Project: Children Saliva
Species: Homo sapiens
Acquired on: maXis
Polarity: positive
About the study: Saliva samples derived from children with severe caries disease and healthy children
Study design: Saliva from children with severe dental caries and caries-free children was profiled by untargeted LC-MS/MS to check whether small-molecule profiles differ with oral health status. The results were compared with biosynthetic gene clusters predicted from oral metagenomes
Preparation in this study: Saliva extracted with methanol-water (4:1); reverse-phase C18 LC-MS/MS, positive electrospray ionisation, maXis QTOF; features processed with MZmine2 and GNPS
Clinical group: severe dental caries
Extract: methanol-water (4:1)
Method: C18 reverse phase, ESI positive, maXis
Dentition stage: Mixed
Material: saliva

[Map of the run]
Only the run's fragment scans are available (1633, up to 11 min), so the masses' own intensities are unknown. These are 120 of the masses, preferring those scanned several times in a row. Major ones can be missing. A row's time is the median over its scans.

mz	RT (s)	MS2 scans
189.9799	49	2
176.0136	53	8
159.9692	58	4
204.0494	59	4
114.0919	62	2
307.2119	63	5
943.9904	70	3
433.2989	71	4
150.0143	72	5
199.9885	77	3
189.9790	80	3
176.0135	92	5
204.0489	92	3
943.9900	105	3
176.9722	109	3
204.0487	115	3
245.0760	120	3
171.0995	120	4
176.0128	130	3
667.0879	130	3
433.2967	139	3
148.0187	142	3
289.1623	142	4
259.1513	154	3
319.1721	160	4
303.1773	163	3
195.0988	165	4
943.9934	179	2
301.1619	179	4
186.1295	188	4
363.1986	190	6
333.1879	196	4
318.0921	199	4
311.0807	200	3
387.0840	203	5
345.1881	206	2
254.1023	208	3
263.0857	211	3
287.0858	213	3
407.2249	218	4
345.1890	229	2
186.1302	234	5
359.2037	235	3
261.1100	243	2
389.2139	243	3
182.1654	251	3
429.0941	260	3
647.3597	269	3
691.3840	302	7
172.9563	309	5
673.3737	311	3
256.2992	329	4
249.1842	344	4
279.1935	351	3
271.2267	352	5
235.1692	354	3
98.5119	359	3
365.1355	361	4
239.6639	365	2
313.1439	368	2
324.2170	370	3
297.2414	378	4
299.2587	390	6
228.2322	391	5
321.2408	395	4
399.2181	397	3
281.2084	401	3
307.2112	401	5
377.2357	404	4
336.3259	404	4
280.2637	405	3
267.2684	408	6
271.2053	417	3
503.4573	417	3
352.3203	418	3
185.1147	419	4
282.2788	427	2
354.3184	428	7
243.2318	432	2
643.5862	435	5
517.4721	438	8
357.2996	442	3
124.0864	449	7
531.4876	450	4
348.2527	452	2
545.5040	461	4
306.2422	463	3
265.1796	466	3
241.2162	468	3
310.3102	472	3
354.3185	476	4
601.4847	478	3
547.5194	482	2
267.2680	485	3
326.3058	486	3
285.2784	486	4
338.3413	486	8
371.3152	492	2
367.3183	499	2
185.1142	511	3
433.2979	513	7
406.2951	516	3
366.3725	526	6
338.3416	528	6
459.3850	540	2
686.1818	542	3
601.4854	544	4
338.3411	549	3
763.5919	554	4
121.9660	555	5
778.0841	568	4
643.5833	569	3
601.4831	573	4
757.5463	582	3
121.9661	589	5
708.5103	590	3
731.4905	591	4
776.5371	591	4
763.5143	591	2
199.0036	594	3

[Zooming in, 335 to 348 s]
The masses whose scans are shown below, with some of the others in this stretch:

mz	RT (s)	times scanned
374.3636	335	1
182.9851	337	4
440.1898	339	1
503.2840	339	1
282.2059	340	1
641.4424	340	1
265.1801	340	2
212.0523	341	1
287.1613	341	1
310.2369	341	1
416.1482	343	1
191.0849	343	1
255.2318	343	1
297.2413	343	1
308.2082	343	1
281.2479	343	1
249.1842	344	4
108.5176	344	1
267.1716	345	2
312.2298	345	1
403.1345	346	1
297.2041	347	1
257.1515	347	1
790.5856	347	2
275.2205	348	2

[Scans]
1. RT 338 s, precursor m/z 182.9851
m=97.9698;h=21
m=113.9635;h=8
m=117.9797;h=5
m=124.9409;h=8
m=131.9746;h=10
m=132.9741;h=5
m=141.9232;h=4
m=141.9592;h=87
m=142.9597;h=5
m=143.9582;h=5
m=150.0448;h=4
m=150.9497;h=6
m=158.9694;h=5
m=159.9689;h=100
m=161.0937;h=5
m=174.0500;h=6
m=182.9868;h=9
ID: Likely inorganic or metal-containing ion. Estimated probability 0.80.

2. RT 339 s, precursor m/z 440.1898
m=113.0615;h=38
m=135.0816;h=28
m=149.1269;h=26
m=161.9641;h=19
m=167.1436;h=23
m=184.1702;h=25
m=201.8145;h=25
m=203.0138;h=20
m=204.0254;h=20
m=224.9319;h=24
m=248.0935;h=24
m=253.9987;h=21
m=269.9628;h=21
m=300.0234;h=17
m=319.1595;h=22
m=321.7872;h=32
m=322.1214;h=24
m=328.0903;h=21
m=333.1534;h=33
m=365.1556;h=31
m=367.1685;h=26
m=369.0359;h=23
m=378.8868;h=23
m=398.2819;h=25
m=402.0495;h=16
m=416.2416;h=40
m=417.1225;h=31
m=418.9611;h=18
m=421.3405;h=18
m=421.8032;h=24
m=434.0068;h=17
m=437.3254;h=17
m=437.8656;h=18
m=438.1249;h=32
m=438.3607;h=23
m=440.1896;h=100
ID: Precursor loses C2H5NO2 to 365.1556. Fragments with one fitting formula: 167.1436 C11H19O+.

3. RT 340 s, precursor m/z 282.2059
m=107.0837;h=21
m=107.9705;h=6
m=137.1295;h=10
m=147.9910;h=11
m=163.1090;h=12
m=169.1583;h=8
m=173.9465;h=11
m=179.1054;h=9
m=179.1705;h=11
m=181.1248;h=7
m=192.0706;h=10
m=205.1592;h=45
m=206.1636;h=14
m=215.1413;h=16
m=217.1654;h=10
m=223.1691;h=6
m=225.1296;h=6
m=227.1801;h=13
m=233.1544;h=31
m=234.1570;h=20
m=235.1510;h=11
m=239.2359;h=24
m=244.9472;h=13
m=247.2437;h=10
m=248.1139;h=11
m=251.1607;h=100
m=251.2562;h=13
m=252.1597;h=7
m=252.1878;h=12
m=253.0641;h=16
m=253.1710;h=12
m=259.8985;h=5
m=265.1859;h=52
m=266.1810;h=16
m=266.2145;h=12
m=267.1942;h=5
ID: Ion formula probably C16H28NO3+. Some main peaks are unassigned, so the spectrum may be mixed.

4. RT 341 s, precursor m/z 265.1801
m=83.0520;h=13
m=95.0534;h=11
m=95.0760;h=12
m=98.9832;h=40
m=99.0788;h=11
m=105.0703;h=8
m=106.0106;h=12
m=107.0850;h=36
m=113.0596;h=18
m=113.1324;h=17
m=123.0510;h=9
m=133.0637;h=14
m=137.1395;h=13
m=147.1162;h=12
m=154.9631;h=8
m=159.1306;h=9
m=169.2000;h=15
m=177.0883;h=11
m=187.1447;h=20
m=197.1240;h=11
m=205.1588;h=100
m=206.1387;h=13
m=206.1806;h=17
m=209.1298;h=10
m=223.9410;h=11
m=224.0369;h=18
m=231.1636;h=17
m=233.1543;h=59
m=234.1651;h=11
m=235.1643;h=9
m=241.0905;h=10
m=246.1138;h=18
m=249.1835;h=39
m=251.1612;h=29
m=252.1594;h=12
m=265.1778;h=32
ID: Ion formula probably C16H25O3+.

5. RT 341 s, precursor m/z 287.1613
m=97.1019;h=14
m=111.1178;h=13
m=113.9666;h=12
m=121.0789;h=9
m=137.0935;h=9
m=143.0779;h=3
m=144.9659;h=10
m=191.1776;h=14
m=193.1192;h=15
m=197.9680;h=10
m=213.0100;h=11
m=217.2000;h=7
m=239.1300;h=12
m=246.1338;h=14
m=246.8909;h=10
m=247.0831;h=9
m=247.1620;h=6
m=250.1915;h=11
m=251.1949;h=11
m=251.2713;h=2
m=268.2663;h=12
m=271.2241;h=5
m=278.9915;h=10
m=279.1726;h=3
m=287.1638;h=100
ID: Ion formula probably C16H24NaO3+. This ion alone may not settle the call.

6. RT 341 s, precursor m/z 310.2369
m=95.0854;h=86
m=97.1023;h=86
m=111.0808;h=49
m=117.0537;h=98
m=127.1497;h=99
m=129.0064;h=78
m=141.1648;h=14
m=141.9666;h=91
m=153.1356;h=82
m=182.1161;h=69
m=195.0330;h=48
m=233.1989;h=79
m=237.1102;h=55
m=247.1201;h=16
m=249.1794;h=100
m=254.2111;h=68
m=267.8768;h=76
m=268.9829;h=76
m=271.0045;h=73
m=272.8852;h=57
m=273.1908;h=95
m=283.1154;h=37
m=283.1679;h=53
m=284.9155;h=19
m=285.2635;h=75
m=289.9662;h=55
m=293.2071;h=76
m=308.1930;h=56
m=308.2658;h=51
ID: Fragments with one fitting formula: 117.0537 C5H9O3+, 111.0808 C7H11O+, 95.0854 C7H11+.

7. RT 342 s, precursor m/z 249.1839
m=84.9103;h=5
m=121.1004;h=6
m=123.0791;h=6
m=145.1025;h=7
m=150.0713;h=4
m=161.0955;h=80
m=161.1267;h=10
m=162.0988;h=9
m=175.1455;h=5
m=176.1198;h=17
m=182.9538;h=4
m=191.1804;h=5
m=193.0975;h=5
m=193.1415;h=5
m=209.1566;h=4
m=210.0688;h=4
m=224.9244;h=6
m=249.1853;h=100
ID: C16H25O2+; most likely C16H24O2 as [M+H]+. No structure assigned. This scan alone may not settle the call. Estimated probability 0.71.
Peak formulas, by exact mass: m/z 249.1853 precursor | m/z 191.1804 C14H23+ (C2H2O2 lost) | m/z 176.1198 C12H16O+• | m/z 161.0955 C11H13O+ (C5H12O lost) | m/z 121.1004 C9H13+ (C7H12O2 lost)

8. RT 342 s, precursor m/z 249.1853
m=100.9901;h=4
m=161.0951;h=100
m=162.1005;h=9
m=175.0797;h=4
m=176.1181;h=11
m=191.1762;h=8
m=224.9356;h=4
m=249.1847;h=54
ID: C16H25O2+; most likely C16H24O2 as [M+H]+. No structure assigned. This scan alone may not settle the call. Estimated probability 0.72.
Peak formulas, by exact mass: m/z 249.1847 precursor | m/z 161.0951 C11H13O+ (C5H12O lost)

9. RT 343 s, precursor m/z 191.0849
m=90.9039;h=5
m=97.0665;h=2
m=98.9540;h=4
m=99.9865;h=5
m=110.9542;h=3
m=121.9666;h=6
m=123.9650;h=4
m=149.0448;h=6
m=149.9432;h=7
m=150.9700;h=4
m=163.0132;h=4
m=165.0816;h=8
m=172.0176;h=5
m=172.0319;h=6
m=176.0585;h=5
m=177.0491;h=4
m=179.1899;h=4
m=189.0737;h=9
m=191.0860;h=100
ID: Ion formula probably C15H11+. This scan alone may not settle the call.

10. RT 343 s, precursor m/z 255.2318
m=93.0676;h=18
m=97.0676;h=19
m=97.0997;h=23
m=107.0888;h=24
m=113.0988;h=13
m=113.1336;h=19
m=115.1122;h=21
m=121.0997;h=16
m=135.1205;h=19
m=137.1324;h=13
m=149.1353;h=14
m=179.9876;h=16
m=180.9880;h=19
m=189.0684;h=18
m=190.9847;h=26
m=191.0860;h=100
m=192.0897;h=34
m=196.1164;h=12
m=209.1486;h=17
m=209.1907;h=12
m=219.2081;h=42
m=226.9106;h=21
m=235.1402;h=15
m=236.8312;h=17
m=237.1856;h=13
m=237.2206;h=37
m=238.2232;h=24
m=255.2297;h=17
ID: The ion is C16H31O2+. Some main peaks are unassigned, so the spectrum may be mixed.

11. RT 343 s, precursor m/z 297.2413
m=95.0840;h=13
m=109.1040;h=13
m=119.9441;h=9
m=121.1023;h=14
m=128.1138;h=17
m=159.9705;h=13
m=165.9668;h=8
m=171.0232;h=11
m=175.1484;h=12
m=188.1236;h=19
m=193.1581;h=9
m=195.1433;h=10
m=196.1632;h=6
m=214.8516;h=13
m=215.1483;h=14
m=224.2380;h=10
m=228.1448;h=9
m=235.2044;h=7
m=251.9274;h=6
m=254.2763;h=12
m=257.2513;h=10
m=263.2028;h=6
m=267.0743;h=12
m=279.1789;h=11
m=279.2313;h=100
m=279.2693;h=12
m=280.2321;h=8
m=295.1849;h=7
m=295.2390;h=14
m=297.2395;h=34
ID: Ion formula probably C18H33O3+. Some main peaks are unassigned, so the spectrum may be mixed.

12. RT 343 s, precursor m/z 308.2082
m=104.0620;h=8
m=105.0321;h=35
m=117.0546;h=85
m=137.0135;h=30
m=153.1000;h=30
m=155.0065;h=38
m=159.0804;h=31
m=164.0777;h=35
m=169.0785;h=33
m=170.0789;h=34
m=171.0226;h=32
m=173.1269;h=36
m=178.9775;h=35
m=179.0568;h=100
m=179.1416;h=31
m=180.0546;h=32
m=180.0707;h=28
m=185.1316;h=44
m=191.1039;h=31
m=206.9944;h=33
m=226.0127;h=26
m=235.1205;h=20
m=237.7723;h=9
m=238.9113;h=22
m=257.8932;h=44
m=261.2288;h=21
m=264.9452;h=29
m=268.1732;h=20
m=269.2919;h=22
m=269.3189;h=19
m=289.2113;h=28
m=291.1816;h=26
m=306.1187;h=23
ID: Precursor loses NH3 to 291.1816. Fragments with one fitting formula: 117.0546 C5H9O3+.

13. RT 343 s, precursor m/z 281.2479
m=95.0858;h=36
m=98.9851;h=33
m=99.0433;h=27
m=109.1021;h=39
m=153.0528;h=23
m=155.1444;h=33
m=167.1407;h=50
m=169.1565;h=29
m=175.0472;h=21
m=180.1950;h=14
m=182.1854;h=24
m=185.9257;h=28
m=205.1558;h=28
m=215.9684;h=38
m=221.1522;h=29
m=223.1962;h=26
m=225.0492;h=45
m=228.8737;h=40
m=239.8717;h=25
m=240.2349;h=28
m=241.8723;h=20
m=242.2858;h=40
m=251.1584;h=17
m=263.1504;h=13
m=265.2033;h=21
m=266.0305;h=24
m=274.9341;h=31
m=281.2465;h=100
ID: Ion formula probably C18H33O2+. Some main peaks are unassigned, so the spectrum may be mixed.

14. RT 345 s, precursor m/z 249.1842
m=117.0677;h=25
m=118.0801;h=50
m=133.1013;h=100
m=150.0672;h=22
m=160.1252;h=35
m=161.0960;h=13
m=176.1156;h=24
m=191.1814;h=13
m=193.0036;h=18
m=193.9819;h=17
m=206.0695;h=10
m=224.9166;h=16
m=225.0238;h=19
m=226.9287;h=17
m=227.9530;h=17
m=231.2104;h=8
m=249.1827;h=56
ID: The ion is C16H25O2+. This scan alone may not settle the call.

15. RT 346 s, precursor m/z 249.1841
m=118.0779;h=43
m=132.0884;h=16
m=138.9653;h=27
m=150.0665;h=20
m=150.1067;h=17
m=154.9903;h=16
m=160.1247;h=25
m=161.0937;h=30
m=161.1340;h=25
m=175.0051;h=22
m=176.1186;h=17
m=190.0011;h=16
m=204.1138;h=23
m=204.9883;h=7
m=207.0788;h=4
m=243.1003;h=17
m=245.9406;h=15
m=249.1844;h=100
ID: The ion is C16H25O2+. This scan alone may not settle the call.

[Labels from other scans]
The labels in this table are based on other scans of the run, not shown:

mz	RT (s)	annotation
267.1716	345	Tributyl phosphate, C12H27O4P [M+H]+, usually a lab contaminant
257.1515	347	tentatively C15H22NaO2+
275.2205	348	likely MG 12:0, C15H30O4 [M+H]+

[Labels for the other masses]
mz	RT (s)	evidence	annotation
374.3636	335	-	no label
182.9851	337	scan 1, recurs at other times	probably an inorganic or metal-containing ion (perhaps background, or a peak's tail)
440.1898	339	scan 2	no label
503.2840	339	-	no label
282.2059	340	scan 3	tentatively C16H28NO3+ (the spectrum may be mixed)
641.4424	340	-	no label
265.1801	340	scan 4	tentatively C16H25O3+
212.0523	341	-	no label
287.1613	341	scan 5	tentatively C16H24NaO3+
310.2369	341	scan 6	no label
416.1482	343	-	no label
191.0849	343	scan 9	tentatively C15H11+
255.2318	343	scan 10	probably C16H31O2+ (the spectrum may be mixed)
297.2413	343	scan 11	tentatively C18H33O3+ (the spectrum may be mixed)
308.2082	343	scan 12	no label
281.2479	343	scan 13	tentatively C18H33O2+ (the spectrum may be mixed)
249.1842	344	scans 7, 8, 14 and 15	probably C16H24O2 [M+H]+
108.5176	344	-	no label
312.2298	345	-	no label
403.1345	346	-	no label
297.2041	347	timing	probably [M+Na]+ of the molecule that gives 275.2205 (likely MG 12:0)
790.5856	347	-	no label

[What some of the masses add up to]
- At 348 s, 2 masses probably come from one molecule, likely MG 12:0 (C15H30O4): 275.2205 [M+H]+ and 297.2041 [M+Na]+.